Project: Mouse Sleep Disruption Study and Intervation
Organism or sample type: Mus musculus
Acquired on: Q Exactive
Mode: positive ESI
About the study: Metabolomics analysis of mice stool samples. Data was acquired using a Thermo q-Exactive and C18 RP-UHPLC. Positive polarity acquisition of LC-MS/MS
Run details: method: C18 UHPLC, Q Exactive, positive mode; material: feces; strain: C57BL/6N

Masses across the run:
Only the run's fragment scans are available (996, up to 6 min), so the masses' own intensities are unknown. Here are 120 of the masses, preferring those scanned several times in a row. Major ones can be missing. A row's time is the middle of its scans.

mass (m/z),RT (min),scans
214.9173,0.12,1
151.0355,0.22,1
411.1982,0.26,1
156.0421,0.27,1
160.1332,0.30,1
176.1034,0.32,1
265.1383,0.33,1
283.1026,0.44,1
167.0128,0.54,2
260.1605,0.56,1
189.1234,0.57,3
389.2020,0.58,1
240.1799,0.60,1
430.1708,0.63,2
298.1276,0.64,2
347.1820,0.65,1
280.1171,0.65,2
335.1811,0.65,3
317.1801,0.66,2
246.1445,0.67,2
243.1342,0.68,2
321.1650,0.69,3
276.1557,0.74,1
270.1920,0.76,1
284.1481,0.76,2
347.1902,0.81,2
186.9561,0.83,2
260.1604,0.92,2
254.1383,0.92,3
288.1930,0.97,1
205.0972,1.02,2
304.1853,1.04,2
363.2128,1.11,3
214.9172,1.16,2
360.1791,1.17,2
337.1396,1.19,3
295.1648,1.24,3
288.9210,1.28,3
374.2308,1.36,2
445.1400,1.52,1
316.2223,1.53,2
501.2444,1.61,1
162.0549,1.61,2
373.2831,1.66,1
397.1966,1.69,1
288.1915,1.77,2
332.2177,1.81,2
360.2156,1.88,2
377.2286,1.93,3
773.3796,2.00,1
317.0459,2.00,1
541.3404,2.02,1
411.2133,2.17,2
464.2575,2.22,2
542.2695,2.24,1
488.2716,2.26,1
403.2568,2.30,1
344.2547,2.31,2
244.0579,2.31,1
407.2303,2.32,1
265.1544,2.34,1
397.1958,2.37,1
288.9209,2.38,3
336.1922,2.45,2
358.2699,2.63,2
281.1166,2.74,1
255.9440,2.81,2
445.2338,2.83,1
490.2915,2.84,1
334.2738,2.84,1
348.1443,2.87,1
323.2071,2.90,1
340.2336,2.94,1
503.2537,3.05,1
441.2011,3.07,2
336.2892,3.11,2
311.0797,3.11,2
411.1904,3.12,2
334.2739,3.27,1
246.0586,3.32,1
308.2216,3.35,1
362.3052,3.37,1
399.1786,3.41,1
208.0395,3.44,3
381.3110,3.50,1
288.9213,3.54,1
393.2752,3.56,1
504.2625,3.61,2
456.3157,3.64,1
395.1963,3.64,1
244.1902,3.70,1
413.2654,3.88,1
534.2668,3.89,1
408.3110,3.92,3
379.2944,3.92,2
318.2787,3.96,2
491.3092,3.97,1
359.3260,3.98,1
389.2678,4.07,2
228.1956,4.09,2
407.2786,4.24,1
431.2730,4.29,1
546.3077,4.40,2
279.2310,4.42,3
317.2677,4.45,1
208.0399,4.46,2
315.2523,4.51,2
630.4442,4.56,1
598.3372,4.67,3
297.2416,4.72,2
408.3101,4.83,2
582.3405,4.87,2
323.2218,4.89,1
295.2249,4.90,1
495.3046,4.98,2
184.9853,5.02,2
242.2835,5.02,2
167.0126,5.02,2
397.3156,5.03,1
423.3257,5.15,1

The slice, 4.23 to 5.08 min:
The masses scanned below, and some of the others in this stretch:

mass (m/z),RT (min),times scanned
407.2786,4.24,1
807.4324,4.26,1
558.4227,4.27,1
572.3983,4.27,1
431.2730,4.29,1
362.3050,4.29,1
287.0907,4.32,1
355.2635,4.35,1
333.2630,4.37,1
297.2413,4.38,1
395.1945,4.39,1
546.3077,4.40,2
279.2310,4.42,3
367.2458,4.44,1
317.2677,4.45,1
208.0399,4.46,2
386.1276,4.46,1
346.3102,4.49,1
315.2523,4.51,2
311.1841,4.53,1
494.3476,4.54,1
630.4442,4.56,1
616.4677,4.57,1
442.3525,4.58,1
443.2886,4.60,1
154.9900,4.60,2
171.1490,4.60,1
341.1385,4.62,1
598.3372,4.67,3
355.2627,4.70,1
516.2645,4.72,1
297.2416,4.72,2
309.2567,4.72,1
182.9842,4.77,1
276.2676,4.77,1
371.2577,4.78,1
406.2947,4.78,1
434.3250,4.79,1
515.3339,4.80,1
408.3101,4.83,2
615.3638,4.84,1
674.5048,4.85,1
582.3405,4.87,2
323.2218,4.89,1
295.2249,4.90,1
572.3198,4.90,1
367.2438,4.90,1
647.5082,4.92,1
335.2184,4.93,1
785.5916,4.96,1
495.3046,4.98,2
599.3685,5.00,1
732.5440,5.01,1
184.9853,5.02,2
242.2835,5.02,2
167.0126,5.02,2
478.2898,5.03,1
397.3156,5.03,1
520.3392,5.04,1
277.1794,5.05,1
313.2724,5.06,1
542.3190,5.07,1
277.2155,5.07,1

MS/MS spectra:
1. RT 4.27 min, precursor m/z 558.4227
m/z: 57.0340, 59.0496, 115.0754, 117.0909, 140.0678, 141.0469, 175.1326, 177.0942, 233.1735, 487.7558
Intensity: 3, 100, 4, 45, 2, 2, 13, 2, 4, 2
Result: PPG (9), CC(O)COC(C)COC(C)COC(C)COC(C)COC(C)COC(C)COC(C)COC(C)CO; C27H56O10, [M+NH4]+. No standard was run. (p = 0.97).
Structure candidates for C27H56O10 [M+NH4]+, most likely first: PPG (9), CC(O)COC(C)COC(C)COC(C)COC(C)COC(C)COC(C)COC(C)COC(C)CO (0.97) | none of these (0.03)
Assigned peaks: m/z 175.1326 C9H19O3+ | m/z 117.0909 C6H13O2+ | m/z 59.0496 C3H7O+

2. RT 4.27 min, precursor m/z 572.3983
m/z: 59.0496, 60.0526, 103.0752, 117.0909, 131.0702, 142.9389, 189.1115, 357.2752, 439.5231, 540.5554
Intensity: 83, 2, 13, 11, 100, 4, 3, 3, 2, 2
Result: C27H58NO11+; most likely C27H54O11 as [M+NH4]+. No structure assigned. (p = 0.99).
Structure candidates for C27H54O11 [M+NH4]+, most likely first: CC(O)COC(C)COC(C)COC(C)COC(C)COC(C)COC(C)COC(C)COC(C)C(=O)O (in silico) (0.10) | CC(O)COC(C)COC(C)COC(C)C(=O)OC(C)COC(C)COC(C)COC(C)COC(C)CO (0.08) | CC(O)COC(C)COC(C)COC(C)COC(C)COC(C)COC(C)COC(C)COCCC(=O)O (0.07) | none of these (0.75)
Assigned peaks: m/z 131.0702 C6H11O3+ | m/z 117.0909 C6H13O2+ | m/z 103.0752 C5H11O2+ | m/z 59.0496 C3H7O+

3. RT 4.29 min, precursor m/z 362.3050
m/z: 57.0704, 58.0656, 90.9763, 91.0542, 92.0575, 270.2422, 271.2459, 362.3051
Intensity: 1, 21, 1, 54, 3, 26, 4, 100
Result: Composition C23H40NO2+; not identified further. (p = 1.00).
Assigned peaks: m/z 362.3051 C23H40NO2+ (precursor) | m/z 270.2422 C16H32NO2+ (loss of C7H8) | m/z 91.0542 C7H7+ | m/z 58.0656 C3H8N+

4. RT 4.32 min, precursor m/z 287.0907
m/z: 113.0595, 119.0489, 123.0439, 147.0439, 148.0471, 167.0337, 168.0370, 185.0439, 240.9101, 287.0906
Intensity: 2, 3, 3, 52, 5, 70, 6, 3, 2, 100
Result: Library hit: Sakuranetin; C16H14O5; [M+H]+; C1(c2ccc(O)cc2)CC(=O)c2c(O)cc(OC)cc2O1.
Assigned peaks: m/z 287.0906 C16H15O5+ (precursor) | m/z 167.0337 C8H7O4+ (loss of C8H8O) | m/z 147.0439 C9H7O2+ (loss of C7H8O3) | m/z 123.0439 C7H7O2+ (loss of C9H8O3) | m/z 119.0489 C8H7O+ (loss of C8H8O4)

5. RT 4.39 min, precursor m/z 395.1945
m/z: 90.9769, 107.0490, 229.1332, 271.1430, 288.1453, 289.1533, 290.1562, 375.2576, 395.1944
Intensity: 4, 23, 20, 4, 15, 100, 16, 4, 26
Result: C23H27N2O4+; most likely C23H26N2O4 as [M+H]+. No structure assigned. (p = 0.97).
Assigned peaks: m/z 395.1944 C23H27N2O4+ (precursor) | m/z 289.1533 C16H21N2O3+ (loss of C7H6O) | m/z 288.1453 C16H20N2O3+• | m/z 271.1430 C16H19N2O2+ (loss of C7H8O2) | m/z 229.1332 C14H17N2O+ (loss of C9H10O3) | m/z 107.0490 C7H7O+

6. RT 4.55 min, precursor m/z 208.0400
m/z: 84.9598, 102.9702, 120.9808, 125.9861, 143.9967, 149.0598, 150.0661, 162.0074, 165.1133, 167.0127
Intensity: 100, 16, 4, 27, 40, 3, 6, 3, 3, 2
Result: Probably not a sample metabolite as such: calcium adduct ion, CaC7H10N3O2+. (p = 0.80)

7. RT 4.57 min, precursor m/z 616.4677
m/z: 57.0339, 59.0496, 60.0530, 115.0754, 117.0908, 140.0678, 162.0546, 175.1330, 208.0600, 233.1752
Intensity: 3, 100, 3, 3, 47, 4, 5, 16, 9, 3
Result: Low-mass fragments fit 59.0496 C3H7O+. Ranked ion formulas (unconfirmed): C36H62N3O5+ 0.24.

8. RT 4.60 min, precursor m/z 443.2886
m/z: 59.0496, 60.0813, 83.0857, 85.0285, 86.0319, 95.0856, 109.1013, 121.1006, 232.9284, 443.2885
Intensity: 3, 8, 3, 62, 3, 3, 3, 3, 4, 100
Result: C24H40N2NaO4+; most likely C24H40N2O4 as [M+Na]+. No structure assigned. Another ion of the same compound would help confirm this. (p = 0.73).
Assigned peaks: m/z 443.2885 C24H40N2NaO4+ (precursor) | m/z 121.1006 C9H13+ | m/z 109.1013 C8H13+ | m/z 95.0856 C7H11+ | m/z 85.0285 C4H5O2+ | m/z 83.0857 C6H11+ | m/z 60.0813 C3H10N+ | m/z 59.0496 C3H7O+

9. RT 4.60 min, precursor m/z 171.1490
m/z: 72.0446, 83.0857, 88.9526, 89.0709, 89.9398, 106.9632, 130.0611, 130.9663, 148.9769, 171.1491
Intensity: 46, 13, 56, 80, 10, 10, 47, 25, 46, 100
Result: Likely 3-Cyclohexyl-1,1-dimethylurea, CN(C)C(=O)NC1CCCCC1 (C9H18N2O, [M+H]+).

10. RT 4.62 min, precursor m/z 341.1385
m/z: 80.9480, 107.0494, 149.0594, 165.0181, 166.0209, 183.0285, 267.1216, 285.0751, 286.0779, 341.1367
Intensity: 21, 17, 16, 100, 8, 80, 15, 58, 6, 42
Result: Composition C20H21O5+; not identified further. (p = 1.00).
Assigned peaks: m/z 341.1367 C20H21O5+ (precursor) | m/z 285.0751 C16H13O5+ (loss of C4H8) | m/z 183.0285 C8H7O5+ (loss of C12H14) | m/z 165.0181 C8H5O4+ (loss of C12H16O) | m/z 149.0594 C9H9O2+ (loss of C11H12O3) | m/z 107.0494 C7H7O+

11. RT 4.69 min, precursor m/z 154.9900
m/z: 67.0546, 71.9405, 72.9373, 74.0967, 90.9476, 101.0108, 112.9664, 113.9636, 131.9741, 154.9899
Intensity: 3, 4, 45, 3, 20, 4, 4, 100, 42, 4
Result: Likely inorganic or metal-containing ion. (p = 0.80)

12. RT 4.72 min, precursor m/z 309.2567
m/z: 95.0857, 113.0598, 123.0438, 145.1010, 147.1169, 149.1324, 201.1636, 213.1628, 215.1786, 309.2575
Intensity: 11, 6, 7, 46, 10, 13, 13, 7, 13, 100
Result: Ranked ion formulas (unconfirmed): C23H33+ 0.72. Assuming C23H33+: assigned ions: 215.1786 C16H23+, 213.1628 C16H21+, 201.1636 C15H21+, 149.1324 C11H17+, 147.1169 C11H15+, 145.1010 C11H13+, 95.0857 C7H11+.

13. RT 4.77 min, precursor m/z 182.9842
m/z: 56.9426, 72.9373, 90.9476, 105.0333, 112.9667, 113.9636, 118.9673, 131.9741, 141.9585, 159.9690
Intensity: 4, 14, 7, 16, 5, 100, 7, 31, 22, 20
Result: Likely inorganic or metal-containing ion. (p = 0.80)

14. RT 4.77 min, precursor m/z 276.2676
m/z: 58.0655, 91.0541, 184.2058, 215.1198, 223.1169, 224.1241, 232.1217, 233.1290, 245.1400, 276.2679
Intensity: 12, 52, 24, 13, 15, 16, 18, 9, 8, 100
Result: Composition C19H34N+; not identified further. (p = 0.99).
Assigned peaks: m/z 276.2679 C19H34N+ (precursor) | m/z 184.2058 C12H26N+ (loss of C7H8) | m/z 91.0541 C7H7+ (loss of C12H27N) | m/z 58.0655 C3H8N+

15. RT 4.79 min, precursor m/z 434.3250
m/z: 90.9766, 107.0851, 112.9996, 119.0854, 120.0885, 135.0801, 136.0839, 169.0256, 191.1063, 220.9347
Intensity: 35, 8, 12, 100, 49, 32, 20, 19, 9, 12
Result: Composition C26H44NO4+; not identified further. A better scan would help confirm this.

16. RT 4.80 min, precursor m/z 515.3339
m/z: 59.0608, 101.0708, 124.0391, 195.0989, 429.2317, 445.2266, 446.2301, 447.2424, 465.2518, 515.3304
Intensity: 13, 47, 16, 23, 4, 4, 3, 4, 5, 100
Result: Low-mass fragments fit 101.0708 C4H9N2O+, 59.0608 C2H7N2+.

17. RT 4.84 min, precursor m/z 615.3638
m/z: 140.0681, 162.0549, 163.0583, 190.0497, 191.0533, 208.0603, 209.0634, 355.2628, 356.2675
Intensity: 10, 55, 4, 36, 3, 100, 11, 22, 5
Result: Tentative composition C34H51N2O8+. (p = 0.65). Class: Steroids and steroid derivatives.
Assigned peaks: m/z 355.2628 C24H35O2+ | m/z 208.0603 C10H10NO4+ | m/z 190.0497 C10H8NO3+ | m/z 162.0549 C9H8NO2+

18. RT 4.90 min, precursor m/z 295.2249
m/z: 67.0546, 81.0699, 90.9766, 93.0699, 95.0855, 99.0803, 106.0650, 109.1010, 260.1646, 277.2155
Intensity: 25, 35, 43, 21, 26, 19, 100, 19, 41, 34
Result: Composition C18H31O3+; not identified further. (p = 1.00).
Assigned peaks: m/z 277.2155 C18H29O2+ (loss of H2O) | m/z 109.1010 C8H13+ (loss of C10H18O3) | m/z 99.0803 C6H11O+ (loss of C12H20O2) | m/z 95.0855 C7H11+ | m/z 93.0699 C7H9+ | m/z 81.0699 C6H9+ | m/z 67.0546 C5H7+

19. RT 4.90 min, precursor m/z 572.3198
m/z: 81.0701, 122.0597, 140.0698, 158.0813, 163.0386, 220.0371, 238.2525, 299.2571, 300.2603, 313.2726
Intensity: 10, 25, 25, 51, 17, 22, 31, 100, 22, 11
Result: Low-mass fragments fit 158.0813 C7H12NO3+, 81.0701 C6H9+. Ranked ion formulas (unconfirmed): C25H51NO11P+ 0.33; C32H46NO8+ 0.31.

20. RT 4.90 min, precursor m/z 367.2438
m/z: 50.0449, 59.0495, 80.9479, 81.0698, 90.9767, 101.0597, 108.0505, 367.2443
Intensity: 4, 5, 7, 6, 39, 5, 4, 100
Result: Tentative composition C19H36NaO5+. A better scan would help confirm this.

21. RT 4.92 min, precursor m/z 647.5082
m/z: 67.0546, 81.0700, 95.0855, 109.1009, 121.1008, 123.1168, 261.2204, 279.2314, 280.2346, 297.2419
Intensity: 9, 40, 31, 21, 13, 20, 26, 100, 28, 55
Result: Tentative composition C36H71O9+. Another ion of the same compound would help confirm this. (p = 0.85).
Assigned peaks: m/z 297.2419 C18H33O3+ | m/z 279.2314 C18H31O2+ | m/z 261.2204 C18H29O+ | m/z 123.1168 C9H15+ | m/z 121.1008 C9H13+ | m/z 109.1009 C8H13+ | m/z 95.0855 C7H11+ | m/z 81.0700 C6H9+ | m/z 67.0546 C5H7+

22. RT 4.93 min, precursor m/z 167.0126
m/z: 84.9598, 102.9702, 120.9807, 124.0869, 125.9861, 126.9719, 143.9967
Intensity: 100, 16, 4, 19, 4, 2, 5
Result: Probably not a sample metabolite as such: calcium adduct ion, CaC5H7N2O2+. (p = 0.89)

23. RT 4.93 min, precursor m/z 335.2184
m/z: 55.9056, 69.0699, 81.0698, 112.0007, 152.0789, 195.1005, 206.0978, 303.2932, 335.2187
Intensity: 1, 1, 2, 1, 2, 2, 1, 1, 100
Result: Tentative composition C18H32NaO4+.

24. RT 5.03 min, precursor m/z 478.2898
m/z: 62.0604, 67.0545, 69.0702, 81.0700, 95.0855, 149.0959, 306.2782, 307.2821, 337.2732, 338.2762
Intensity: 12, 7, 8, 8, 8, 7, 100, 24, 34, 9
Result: [M+H]+ of LPE 18:2, C23H44NO7P (rule-based lipid annotation).
Assigned peaks: m/z 337.2732 C21H37O3+ (loss of C2H8NO4P) | m/z 306.2782 C20H36NO+ (loss of C3H9O6P) | m/z 149.0959 C10H13O+ | m/z 95.0855 C7H11+ | m/z 81.0700 C6H9+ | m/z 69.0702 C5H9+ | m/z 67.0545 C5H7+ | m/z 62.0604 C2H8NO+

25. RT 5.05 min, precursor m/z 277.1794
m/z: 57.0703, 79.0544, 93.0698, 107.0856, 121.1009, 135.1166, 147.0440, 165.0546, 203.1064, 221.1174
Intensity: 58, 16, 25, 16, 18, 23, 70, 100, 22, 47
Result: Composition C17H25O3+; not identified further. (p = 1.00).
Assigned peaks: m/z 221.1174 C13H17O3+ (loss of C4H8) | m/z 203.1064 C13H15O2+ (loss of C4H10O) | m/z 165.0546 C9H9O3+ (loss of C8H16) | m/z 147.0440 C9H7O2+ (loss of C8H18O) | m/z 135.1166 C10H15+ (loss of C7H10O3) | m/z 121.1009 C9H13+ (loss of C8H12O3) | m/z 107.0856 C8H11+ (loss of C9H14O3) | m/z 93.0698 C7H9+ (loss of C10H16O3) | m/z 79.0544 C6H7+ (loss of C11H18O3) | m/z 57.0703 C4H9+

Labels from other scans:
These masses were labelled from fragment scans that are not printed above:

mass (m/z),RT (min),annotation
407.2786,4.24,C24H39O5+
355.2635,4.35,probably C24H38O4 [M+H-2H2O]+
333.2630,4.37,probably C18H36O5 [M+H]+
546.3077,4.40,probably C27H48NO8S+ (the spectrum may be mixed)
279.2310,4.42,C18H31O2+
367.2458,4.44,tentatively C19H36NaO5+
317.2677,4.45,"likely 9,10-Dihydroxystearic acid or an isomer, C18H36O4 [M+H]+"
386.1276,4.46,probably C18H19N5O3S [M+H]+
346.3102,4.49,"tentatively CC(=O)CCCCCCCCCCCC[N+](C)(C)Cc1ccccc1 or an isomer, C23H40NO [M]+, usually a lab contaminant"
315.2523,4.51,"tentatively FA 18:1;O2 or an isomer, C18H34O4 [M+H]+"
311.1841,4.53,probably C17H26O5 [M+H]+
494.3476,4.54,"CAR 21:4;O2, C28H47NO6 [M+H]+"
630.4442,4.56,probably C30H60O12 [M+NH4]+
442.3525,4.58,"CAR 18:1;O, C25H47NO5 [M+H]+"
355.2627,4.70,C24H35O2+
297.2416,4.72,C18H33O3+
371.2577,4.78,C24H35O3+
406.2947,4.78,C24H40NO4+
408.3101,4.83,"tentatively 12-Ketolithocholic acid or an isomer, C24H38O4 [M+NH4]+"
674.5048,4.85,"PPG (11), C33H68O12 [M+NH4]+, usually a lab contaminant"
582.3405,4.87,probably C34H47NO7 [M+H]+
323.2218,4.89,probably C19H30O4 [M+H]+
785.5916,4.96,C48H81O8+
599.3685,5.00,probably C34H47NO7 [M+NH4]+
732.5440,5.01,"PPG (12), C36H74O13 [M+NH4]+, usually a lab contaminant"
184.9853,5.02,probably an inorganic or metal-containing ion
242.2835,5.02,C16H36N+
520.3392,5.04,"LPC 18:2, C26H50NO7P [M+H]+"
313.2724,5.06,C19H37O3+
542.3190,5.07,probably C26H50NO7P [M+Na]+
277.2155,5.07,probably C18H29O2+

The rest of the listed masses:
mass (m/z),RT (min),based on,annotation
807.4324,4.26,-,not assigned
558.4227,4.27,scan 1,"PPG (9), C27H56O10 [M+NH4]+, usually a lab contaminant"
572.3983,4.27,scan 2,probably C27H54O11 [M+NH4]+
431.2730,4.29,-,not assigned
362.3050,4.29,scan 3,C23H40NO2+
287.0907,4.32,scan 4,"putatively Sakuranetin, C16H14O5 [M+H]+"
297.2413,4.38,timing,probably [M+H-2H2O]+ of the molecule that gives 333.2630 (C18H36O5)
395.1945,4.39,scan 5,probably C23H26N2O4 [M+H]+
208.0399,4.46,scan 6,probably a calcium adduct ion
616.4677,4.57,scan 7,not assigned
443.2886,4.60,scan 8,probably C24H40N2O4 [M+Na]+
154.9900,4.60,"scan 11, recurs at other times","probably an inorganic or metal-containing ion (perhaps background, or a peak's tail)"
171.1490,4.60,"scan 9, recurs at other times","likely 3-Cyclohexyl-1,1-dimethylurea, C9H18N2O [M+H]+ (perhaps background, or a peak's tail)"
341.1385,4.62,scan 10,C20H21O5+
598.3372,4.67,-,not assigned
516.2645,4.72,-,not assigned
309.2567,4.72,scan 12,not assigned
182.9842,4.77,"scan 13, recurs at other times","probably an inorganic or metal-containing ion (perhaps background, or a peak's tail)"
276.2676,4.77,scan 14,C19H34N+
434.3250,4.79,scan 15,probably C26H44NO4+
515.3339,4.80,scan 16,not assigned
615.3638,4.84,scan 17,tentatively C34H51N2O8+
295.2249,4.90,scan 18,C18H31O3+
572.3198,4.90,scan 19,not assigned
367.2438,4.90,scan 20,tentatively C19H36NaO5+
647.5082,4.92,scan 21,tentatively C36H71O9+
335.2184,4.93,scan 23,tentatively C18H32NaO4+
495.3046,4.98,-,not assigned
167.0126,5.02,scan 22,probably a calcium adduct ion
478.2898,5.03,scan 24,"LPE 18:2, C23H44NO7P [M+H]+"
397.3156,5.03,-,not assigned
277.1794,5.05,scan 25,C17H25O3+

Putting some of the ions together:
- At 4.37 min, 2 masses probably come from one molecule, C18H36O5: 333.2630 [M+H]+ and 297.2413 [M+H-2H2O]+.